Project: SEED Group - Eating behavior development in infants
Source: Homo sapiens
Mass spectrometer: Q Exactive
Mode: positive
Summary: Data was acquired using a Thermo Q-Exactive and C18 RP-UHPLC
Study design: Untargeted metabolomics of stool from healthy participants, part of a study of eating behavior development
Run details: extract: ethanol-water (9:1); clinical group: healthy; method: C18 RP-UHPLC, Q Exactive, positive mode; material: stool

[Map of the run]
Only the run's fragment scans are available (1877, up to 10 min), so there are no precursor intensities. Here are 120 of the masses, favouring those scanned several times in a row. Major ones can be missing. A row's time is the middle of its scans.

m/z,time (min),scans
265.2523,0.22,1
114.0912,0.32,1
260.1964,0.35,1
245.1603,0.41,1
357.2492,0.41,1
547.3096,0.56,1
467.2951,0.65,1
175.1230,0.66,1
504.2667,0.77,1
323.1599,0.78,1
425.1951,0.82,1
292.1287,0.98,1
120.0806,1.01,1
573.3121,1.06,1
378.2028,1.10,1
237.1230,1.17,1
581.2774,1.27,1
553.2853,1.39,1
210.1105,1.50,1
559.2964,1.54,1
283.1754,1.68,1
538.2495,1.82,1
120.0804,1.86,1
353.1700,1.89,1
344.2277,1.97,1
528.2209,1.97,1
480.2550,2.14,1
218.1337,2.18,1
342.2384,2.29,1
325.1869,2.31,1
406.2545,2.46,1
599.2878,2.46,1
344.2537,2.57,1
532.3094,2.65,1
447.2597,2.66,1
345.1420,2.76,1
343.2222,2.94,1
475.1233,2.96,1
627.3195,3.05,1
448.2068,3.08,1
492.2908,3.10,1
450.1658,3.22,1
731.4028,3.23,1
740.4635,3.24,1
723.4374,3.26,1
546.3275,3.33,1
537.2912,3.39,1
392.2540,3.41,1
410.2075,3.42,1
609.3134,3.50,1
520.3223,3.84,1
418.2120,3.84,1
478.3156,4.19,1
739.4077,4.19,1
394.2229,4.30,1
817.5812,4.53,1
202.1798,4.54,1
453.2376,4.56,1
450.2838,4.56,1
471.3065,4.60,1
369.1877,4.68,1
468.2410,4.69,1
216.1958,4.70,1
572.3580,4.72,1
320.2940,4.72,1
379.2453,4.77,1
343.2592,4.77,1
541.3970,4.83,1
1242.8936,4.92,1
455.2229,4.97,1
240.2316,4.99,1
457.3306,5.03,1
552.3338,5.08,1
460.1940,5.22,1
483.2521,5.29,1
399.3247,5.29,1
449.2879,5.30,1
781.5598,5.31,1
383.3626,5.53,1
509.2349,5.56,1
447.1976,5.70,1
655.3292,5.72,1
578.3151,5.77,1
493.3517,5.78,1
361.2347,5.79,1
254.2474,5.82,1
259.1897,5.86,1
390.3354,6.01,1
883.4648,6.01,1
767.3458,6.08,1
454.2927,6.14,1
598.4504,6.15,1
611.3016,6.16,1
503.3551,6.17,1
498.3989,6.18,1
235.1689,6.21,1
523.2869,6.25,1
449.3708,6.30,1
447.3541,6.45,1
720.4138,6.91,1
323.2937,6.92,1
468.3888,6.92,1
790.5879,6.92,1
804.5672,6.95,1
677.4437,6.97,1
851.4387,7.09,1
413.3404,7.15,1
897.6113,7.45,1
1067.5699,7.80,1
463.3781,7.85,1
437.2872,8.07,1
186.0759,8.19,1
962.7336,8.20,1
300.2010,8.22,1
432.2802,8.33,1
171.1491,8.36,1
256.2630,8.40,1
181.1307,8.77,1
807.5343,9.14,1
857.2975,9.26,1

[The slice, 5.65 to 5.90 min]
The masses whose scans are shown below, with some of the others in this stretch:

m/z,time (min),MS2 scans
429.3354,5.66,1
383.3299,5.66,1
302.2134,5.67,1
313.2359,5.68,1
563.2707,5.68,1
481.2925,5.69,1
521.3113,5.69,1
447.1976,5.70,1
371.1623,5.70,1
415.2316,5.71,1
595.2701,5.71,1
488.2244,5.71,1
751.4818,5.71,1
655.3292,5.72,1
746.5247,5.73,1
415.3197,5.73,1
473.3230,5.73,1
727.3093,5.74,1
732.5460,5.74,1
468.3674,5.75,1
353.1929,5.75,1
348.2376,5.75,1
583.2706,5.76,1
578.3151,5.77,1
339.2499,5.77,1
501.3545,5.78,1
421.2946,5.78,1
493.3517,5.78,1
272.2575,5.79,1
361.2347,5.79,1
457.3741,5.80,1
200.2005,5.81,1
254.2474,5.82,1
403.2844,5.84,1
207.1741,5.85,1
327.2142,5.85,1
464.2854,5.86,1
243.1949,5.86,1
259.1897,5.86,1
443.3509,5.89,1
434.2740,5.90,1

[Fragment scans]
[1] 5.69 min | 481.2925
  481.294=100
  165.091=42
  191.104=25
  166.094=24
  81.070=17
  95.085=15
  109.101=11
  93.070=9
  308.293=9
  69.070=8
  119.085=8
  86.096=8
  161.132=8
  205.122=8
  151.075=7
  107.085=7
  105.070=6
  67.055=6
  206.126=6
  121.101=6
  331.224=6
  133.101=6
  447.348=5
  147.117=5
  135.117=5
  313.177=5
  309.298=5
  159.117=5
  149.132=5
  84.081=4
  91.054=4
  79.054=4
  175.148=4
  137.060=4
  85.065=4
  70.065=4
By mass alone: 161.132 C12H17+, 159.117 C12H15+, 149.132 C11H17+, 147.117 C11H15+, 135.117 C10H15+, 133.101 C10H13+, 121.101 C9H13+, 119.085 C9H11+, 109.101 C8H13+, 107.085 C8H11+, 105.070 C8H9+, 95.085 C7H11+, 93.070 C7H9+, 91.054 C7H7+, 86.096 C5H12N+, 85.065 C5H9O+, 84.081 C5H10N+, 81.070 C6H9+, 79.054 C6H7+, 70.065 C4H8N+, 69.070 C5H9+, 67.055 C5H7+. No confident formula. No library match.

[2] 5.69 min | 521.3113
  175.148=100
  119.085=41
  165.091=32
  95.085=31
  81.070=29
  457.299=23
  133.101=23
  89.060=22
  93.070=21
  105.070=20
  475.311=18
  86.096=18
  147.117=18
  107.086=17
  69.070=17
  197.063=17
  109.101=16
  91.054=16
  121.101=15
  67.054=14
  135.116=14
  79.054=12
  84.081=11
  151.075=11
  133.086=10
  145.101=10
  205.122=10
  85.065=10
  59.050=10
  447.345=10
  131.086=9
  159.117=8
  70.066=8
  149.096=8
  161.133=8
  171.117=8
By mass alone: 171.117 C13H15+, 161.133 C12H17+, 159.117 C12H15+, 149.096 C10H13O+, 147.117 C11H15+, 145.101 C11H13+, 135.116 C10H15+, 133.101 C10H13+, 133.086 C6H13O3+, 131.086 C10H11+, 121.101 C9H13+, 119.085 C9H11+, 109.101 C8H13+, 107.086 C8H11+, 105.070 C8H9+, 95.085 C7H11+, 93.070 C7H9+, 91.054 C7H7+, 89.060 C4H9O2+, 86.096 C5H12N+, 85.065 C5H9O+, 84.081 C5H10N+, 81.070 C6H9+, 79.054 C6H7+, 70.066 C4H8N+, 69.070 C5H9+, 67.054 C5H7+, 59.050 C3H7O+. No confident formula. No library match.

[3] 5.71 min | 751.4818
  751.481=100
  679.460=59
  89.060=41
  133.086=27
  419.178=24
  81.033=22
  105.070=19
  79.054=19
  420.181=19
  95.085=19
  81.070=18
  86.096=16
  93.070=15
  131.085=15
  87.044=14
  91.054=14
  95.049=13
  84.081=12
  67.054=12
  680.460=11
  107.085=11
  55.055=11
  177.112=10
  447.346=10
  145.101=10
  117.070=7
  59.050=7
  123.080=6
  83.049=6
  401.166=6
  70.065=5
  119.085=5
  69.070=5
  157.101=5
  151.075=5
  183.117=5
By mass alone: 157.101 C12H13+, 145.101 C11H13+, 133.086 C6H13O3+, 131.085 C10H11+, 119.085 C9H11+, 117.070 C9H9+, 107.085 C8H11+, 105.070 C8H9+, 95.085 C7H11+, 93.070 C7H9+, 91.054 C7H7+, 89.060 C4H9O2+, 87.044 C4H7O2+, 86.096 C5H12N+, 84.081 C5H10N+, 83.049 C5H7O+, 81.070 C6H9+, 81.033 C5H5O+, 79.054 C6H7+, 70.065 C4H8N+, 69.070 C5H9+, 67.054 C5H7+, 59.050 C3H7O+, 55.055 C4H7+. No confident formula. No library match.

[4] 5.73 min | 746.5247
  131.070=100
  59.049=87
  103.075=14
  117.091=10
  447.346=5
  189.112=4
C36H76NO14+; most likely C36H72O14 as [M+NH4]+. No structure assigned. (p = 0.94).
Peaks: 59.049 C3H7O+; 103.075 C5H11O2+; 117.091 C6H13O2+; 131.070 C6H11O3+; 189.112 C9H17O4+
Chance of each structure for C36H72O14 [M+NH4]+: CC(O)COC(C)COC(C)COC(C)COC(C)COC(C)COC(C)COC(C)COC(C)COC(C)COC(C)COCCC(=O)O 0.16; none of these 0.84

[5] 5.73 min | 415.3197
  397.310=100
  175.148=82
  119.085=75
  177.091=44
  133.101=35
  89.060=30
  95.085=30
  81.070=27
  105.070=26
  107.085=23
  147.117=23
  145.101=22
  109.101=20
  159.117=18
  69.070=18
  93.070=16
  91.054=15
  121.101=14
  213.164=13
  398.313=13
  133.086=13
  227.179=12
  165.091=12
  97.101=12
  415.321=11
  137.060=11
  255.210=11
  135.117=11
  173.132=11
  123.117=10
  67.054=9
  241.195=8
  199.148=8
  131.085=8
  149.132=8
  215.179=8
The ion is C27H43O3+. (p = 0.99).
Peaks: 67.054 C5H7+; 69.070 C5H9+; 81.070 C6H9+; 91.054 C7H7+; 93.070 C7H9+; 95.085 C7H11+; 97.101 C7H13+; 105.070 C8H9+; 107.085 C8H11+; 109.101 C8H13+; 119.085 C9H11+; 121.101 C9H13+; 123.117 C9H15+; 131.085 C10H11+; 133.101 C10H13+; 135.117 C10H15+; 137.060 C8H9O2+; 145.101 C11H13+; 147.117 C11H15+; 149.132 C11H17+; 159.117 C12H15+; 165.091 C10H13O2+; 173.132 C13H17+; 175.148 C13H19+; 177.091 C11H13O2+; 199.148 C15H19+; 213.164 C16H21+; 215.179 C16H23+; 227.179 C17H23+ (C10H20O3 lost); 241.195 C18H25+ (C9H18O3 lost); 255.210 C19H27+ (C8H16O3 lost); 397.310 C27H41O2+ (H2O lost); 415.321 C27H43O3+ (precursor)

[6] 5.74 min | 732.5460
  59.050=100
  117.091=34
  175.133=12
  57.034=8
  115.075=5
C36H74O13, seen as [M+NH4]+; assigned to PPG (12), CC(O)COC(C)COC(C)COC(C)COC(C)COC(C)COC(C)COC(C)COC(C)COC(C)COC(C)COC(C)CO. (p = 0.95). Likely class: Organooxygen compounds.
Peaks: 57.034 C3H5O+; 59.050 C3H7O+; 115.075 C6H11O2+; 117.091 C6H13O2+; 175.133 C9H19O3+
Chance of each structure for C36H74O13 [M+NH4]+: PPG (12), CC(O)COC(C)COC(C)COC(C)COC(C)COC(C)COC(C)COC(C)COC(C)COC(C)COC(C)COC(C)CO 0.95; none of these 0.05

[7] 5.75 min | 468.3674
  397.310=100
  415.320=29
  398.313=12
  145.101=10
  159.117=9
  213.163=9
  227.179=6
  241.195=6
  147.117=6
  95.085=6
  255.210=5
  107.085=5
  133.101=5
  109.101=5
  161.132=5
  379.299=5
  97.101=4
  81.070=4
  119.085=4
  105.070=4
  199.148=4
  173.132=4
[M+NH4]+ of trihydroxycholestanoic acid (C27H46O5); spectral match. CC(CCCC(C)C1CCC2C3C(O)CC4CC(O)CCC4(C)C3CC(O)C12C)C(=O)O Stereochemistry is not determined. Belongs to Lipids and lipid-like molecules > Steroids and steroid derivatives.
Peaks: 81.070 C6H9+; 95.085 C7H11+; 97.101 C7H13+; 105.070 C8H9+; 107.085 C8H11+; 109.101 C8H13+; 119.085 C9H11+; 133.101 C10H13+; 145.101 C11H13+; 147.117 C11H15+; 159.117 C12H15+; 161.132 C12H17+; 173.132 C13H17+; 199.148 C15H19+; 213.163 C16H21+; 227.179 C17H23+; 241.195 C18H25+; 255.210 C19H27+; 379.299 C27H39O+; 397.310 C27H41O2+; 415.320 C27H43O3+ (2 H2O + NH3 lost)

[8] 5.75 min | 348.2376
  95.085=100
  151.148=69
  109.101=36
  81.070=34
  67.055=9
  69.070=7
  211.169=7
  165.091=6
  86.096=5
C17H34NO6+; most likely C17H30O6 as [M+NH4]+. No structure assigned. (p = 0.98).
Peaks: 67.055 C5H7+; 69.070 C5H9+; 81.070 C6H9+; 95.085 C7H11+; 109.101 C8H13+; 151.148 C11H19+ (C6H15NO6 lost); 165.091 C10H13O2+; 211.169 C13H23O2+ (C4H11NO4 lost)
Chance of each structure for C17H30O6 [M+NH4]+: (3,7-diacetyloxy-2,8-dimethylnonan-5-yl) acetate, CC(=O)OC(CC(OC(C)=O)C(C)C)CC(OC(C)=O)C(C)C 0.11; 2,2-bis(acetyloxymethyl)nonyl acetate, CCCCCCCC(COC(C)=O)(COC(C)=O)COC(C)=O 0.04; none of these 0.85

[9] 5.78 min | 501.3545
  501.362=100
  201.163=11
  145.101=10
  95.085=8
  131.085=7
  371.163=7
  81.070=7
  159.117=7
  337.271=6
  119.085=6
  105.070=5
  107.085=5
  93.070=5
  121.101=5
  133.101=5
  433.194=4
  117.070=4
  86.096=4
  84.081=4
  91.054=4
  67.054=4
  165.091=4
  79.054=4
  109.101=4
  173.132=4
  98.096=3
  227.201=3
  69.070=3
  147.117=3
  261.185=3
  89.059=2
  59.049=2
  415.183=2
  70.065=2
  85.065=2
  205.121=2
By mass alone: 173.132 C13H17+, 159.117 C12H15+, 147.117 C11H15+, 145.101 C11H13+, 133.101 C10H13+, 131.085 C10H11+, 121.101 C9H13+, 119.085 C9H11+, 117.070 C9H9+, 109.101 C8H13+, 107.085 C8H11+, 105.070 C8H9+, 98.096 C6H12N+, 95.085 C7H11+, 93.070 C7H9+, 91.054 C7H7+, 89.059 C4H9O2+, 86.096 C5H12N+, 85.065 C5H9O+, 84.081 C5H10N+, 81.070 C6H9+, 79.054 C6H7+, 70.065 C4H8N+, 69.070 C5H9+, 67.054 C5H7+, 59.049 C3H7O+. No confident formula. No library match.

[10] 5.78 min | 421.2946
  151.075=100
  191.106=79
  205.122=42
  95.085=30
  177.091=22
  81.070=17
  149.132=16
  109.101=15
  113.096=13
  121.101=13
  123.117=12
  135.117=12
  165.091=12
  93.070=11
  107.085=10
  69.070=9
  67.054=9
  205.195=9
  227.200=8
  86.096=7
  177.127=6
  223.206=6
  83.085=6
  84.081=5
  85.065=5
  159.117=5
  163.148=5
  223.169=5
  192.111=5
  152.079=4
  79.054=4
The ion is C25H41O5+. (p = 0.92).
Peaks: 67.054 C5H7+; 69.070 C5H9+; 79.054 C6H7+; 81.070 C6H9+; 83.085 C6H11+; 85.065 C5H9O+; 93.070 C7H9+; 95.085 C7H11+; 107.085 C8H11+; 109.101 C8H13+; 113.096 C7H13O+; 121.101 C9H13+; 123.117 C9H15+; 135.117 C10H15+; 149.132 C11H17+; 151.075 C9H11O2+; 159.117 C12H15+; 163.148 C12H19+; 165.091 C10H13O2+; 177.091 C11H13O2+; 177.127 C12H17O+; 191.106 C12H15O2+; 205.122 C13H17O2+; 205.195 C15H25+; 223.169 C14H23O2+ (C11H18O3 lost); 223.206 C15H27O+ (C10H14O4 lost); 227.200 C14H27O2+ (C11H14O3 lost)

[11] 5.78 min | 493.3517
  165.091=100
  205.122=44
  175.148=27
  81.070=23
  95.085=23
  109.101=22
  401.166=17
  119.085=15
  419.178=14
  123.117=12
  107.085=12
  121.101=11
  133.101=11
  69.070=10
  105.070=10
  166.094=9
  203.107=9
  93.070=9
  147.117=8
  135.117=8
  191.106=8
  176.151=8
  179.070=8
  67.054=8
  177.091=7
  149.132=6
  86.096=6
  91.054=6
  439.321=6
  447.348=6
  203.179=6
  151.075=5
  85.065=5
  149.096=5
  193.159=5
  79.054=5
C29H49O6+; most likely C29H48O6 as [M+H]+. No structure assigned. (p = 0.91).
Peaks: 67.054 C5H7+; 69.070 C5H9+; 79.054 C6H7+; 81.070 C6H9+; 85.065 C5H9O+; 91.054 C7H7+; 93.070 C7H9+; 95.085 C7H11+; 105.070 C8H9+; 107.085 C8H11+; 109.101 C8H13+; 119.085 C9H11+; 121.101 C9H13+; 123.117 C9H15+; 133.101 C10H13+; 135.117 C10H15+; 147.117 C11H15+; 149.096 C10H13O+; 149.132 C11H17+; 151.075 C9H11O2+; 165.091 C10H13O2+; 175.148 C13H19+; 177.091 C11H13O2+; 179.070 C10H11O3+; 191.106 C12H15O2+; 193.159 C13H21O+; 203.107 C13H15O2+; 203.179 C15H23+; 205.122 C13H17O2+; 439.321 C29H43O3+ (3 H2O lost); 447.348 C28H47O4+ (CH2O2 lost)

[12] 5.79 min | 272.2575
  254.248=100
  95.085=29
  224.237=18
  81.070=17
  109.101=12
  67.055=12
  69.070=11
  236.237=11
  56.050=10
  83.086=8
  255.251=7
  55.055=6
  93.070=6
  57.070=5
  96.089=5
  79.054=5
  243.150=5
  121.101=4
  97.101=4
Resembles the [M+H]+ spectrum of SPB 17:1;O2 (m/z 286.2741); the precursor differs by -CH2. Ion C16H34NO2+, neutral C16H33NO2. Most simply one CH2 fewer (demethylated form or lower homolog), position undetermined. The scaffold is a hypothesis.
Peaks: 55.055 C4H7+; 56.050 C3H6N+; 57.070 C4H9+; 67.055 C5H7+; 69.070 C5H9+; 79.054 C6H7+; 81.070 C6H9+; 83.086 C6H11+ (C10H23NO2 lost); 93.070 C7H9+; 95.085 C7H11+; 97.101 C7H13+ (C9H21NO2 lost); 109.101 C8H13+; 121.101 C9H13+; 224.237 C15H30N+ (CH4O2 lost); 236.237 C16H30N+ (2 H2O lost); 254.248 C16H32NO+ (H2O lost)

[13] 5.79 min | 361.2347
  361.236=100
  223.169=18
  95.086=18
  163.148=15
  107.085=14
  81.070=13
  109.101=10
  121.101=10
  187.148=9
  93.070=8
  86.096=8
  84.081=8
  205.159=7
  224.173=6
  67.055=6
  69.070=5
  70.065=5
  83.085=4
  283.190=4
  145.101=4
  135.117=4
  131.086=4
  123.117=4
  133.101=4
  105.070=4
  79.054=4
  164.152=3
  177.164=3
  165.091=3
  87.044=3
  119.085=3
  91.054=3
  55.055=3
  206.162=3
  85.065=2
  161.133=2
By mass alone: 163.148 C12H19+, 161.133 C12H17+, 145.101 C11H13+, 135.117 C10H15+, 133.101 C10H13+, 131.086 C10H11+, 123.117 C9H15+, 121.101 C9H13+, 119.085 C9H11+, 109.101 C8H13+, 107.085 C8H11+, 105.070 C8H9+, 95.086 C7H11+, 93.070 C7H9+, 91.054 C7H7+, 87.044 C4H7O2+, 86.096 C5H12N+, 85.065 C5H9O+, 84.081 C5H10N+, 83.085 C6H11+, 81.070 C6H9+, 79.054 C6H7+, 70.065 C4H8N+, 69.070 C5H9+, 67.055 C5H7+, 55.055 C4H7+. No confident formula. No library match.

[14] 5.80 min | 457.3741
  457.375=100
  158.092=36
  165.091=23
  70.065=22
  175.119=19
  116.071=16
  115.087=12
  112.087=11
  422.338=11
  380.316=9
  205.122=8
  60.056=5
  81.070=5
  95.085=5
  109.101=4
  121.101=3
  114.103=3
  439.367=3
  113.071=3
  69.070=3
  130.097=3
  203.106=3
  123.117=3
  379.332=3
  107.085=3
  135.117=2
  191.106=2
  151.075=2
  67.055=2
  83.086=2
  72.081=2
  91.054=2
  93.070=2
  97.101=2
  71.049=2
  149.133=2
C24H49N4O4+; most likely C24H48N4O4 as [M+H]+. No structure assigned. (p = 0.98). Likely class: Carboxylic acids and derivatives.
Peaks: 67.055 C5H7+; 69.070 C5H9+; 70.065 C4H8N+; 71.049 C4H7O+; 72.081 C4H10N+; 81.070 C6H9+; 83.086 C6H11+; 91.054 C7H7+; 93.070 C7H9+; 95.085 C7H11+; 97.101 C7H13+; 107.085 C8H11+; 109.101 C8H13+; 112.087 C5H10N3+; 113.071 C5H9N2O+; 114.103 C5H12N3+; 115.087 C5H11N2O+; 116.071 C5H10NO2+; 121.101 C9H13+; 123.117 C9H15+; 130.097 C5H12N3O+; 135.117 C10H15+; 149.133 C11H17+; 151.075 C9H11O2+; 158.092 C6H12N3O2+; 165.091 C10H13O2+; 175.119 C6H15N4O2+; 191.106 C12H15O2+; 203.106 C13H15O2+; 205.122 C13H17O2+; 379.332 C23H43N2O2+ (CH6N2O2 lost); 380.316 C23H42NO3+ (CH7N3O lost); 422.338 C24H44N3O3+ (H2O + NH3 lost); 457.375 C24H49N4O4+ (precursor)
Chance of each structure for C24H48N4O4 [M+H]+: CCCCCCCCCCCCCCCC(O)CC(=O)NC(CCCNC(=N)N)C(=O)O (in silico) 0.08; CCCCCCC(O)CCCCCCCCCCC(=O)NC(CCCNC(=N)N)C(=O)O (in silico) 0.07; none of these 0.85

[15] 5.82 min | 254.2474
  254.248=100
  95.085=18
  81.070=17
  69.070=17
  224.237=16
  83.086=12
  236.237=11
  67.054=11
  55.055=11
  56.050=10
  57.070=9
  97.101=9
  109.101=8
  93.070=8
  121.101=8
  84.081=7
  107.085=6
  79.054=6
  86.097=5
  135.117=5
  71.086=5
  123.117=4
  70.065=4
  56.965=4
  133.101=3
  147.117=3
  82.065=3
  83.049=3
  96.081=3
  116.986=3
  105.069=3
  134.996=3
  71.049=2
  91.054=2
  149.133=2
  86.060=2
Comes out with scan 12, and together they fit one molecule, C16H33NO2, as [M+H]+ there and [M+H-H2O]+ here. That would make the ion C16H32NO+.
Peaks: 55.055 C4H7+ (C12H25NO lost); 56.050 C3H6N+ (C13H26O lost); 57.070 C4H9+ (C12H23NO lost); 67.054 C5H7+ (C11H25NO lost); 69.070 C5H9+ (C11H23NO lost); 70.065 C4H8N+ (C12H24O lost); 71.049 C4H7O+ (C12H25N lost); 71.086 C5H11+ (C11H21NO lost); 79.054 C6H7+; 81.070 C6H9+ (C10H23NO lost); 82.065 C5H8N+ (C11H24O lost); 83.049 C5H7O+ (C11H25N lost); 83.086 C6H11+ (C10H21NO lost); 84.081 C5H10N+ (C11H22O lost); 86.060 C4H8NO+ (C12H24 lost); 86.097 C5H12N+ (C11H20O lost); 91.054 C7H7+; 93.070 C7H9+; 95.085 C7H11+ (C9H21NO lost); 96.081 C6H10N+ (C10H22O lost); 97.101 C7H13+ (C9H19NO lost); 105.069 C8H9+; 107.085 C8H11+; 109.101 C8H13+ (C8H19NO lost); 121.101 C9H13+; 123.117 C9H15+ (C7H17NO lost); 133.101 C10H13+; 135.117 C10H15+; 224.237 C15H30N+ (CH2O lost); 236.237 C16H30N+ (H2O lost); 254.248 C16H32NO+ (precursor)

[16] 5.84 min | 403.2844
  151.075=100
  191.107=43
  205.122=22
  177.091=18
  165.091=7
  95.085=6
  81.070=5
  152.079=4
The ion is C25H39O4+. (p = 0.99). Likely class: Prenol lipids.
Peaks: 81.070 C6H9+; 95.085 C7H11+; 151.075 C9H11O2+; 165.091 C10H13O2+; 177.091 C11H13O2+; 191.107 C12H15O2+; 205.122 C13H17O2+ (C12H22O2 lost)

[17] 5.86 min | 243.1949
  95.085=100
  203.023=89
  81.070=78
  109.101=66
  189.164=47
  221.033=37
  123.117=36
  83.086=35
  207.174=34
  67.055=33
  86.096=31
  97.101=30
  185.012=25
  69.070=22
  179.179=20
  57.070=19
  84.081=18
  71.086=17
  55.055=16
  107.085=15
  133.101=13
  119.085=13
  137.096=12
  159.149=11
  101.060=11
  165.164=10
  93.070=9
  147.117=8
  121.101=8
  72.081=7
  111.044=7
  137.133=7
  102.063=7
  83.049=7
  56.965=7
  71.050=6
Neutral losses: 2 H2O to 207.174, 3 H2O to 189.164, CH2O2 + H2O to 179.179. By mass alone: 165.164 C12H21+, 137.133 C10H17+, 123.117 C9H15+, 109.101 C8H13+, 101.060 C5H9O2+, 97.101 C7H13+, 95.085 C7H11+, 83.086 C6H11+, 83.049 C5H7O+, 81.070 C6H9+, 71.086 C5H11+, 71.050 C4H7O+, 69.070 C5H9+, 67.055 C5H7+, 57.070 C4H9+, 55.055 C4H7+. No confident formula. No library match.

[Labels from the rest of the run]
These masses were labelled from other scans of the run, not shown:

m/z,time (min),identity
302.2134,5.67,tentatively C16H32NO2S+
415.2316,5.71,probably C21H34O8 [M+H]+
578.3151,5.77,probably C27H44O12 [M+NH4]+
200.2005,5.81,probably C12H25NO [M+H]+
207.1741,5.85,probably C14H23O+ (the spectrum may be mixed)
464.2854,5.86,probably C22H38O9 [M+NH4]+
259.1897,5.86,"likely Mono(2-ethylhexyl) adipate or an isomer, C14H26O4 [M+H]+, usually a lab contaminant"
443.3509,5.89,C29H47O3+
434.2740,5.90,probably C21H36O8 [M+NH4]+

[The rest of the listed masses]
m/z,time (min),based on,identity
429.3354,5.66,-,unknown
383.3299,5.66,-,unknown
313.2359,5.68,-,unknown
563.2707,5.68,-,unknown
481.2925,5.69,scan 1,unknown
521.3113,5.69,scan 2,unknown
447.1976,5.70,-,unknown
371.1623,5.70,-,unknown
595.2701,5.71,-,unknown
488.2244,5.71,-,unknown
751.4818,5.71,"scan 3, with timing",probably [M+Na]+ of the molecule that gives 746.5247 (C36H72O14)
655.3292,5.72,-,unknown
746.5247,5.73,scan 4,probably C36H72O14 [M+NH4]+
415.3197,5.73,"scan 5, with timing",probably [M+H-2H2O]+ of the molecule that gives 468.3674 (putatively trihydroxycholestanoic acid)
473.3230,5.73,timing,probably [M+Na]+ of the molecule that gives 468.3674 (putatively trihydroxycholestanoic acid)
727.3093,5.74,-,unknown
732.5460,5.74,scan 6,"PPG (12), C36H74O13 [M+NH4]+, usually a lab contaminant"
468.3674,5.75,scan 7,"putatively trihydroxycholestanoic acid, C27H46O5 [M+NH4]+"
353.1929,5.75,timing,probably [M+Na]+ of the molecule that gives 348.2376 (C17H30O6)
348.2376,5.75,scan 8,probably C17H30O6 [M+NH4]+
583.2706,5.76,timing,probably [M+Na]+ of the molecule that gives 578.3151 (C27H44O12)
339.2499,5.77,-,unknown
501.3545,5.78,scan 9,unknown
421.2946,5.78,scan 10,C25H41O5+
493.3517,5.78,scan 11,probably C29H48O6 [M+H]+
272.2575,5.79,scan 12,probably C16H33NO2 [M+H]+
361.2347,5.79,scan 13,unknown
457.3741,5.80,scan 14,probably C24H48N4O4 [M+H]+
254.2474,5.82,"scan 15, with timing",probably [M+H-H2O]+ of the molecule that gives 272.2575 (C16H33NO2)
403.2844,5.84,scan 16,C25H39O4+
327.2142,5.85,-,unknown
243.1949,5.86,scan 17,unknown

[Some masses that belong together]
- At 5.73 min, 2 masses probably come from one molecule, C36H72O14: 746.5247 [M+NH4]+ and 751.4818 [M+Na]+.
- At 5.75 min, 3 masses probably come from one molecule, putatively trihydroxycholestanoic acid (C27H46O5): 468.3674 [M+NH4]+, 473.3230 [M+Na]+ and 415.3197 [M+H-2H2O]+.
- At 5.75 min, 2 masses probably come from one molecule, C17H30O6: 348.2376 [M+NH4]+ and 353.1929 [M+Na]+.
- At 5.77 min, 2 masses probably come from one molecule, C27H44O12: 578.3151 [M+NH4]+ and 583.2706 [M+Na]+.
- At 5.79 min, 2 masses probably come from one molecule, C16H33NO2: 272.2575 [M+H]+ and 254.2474 [M+H-H2O]+.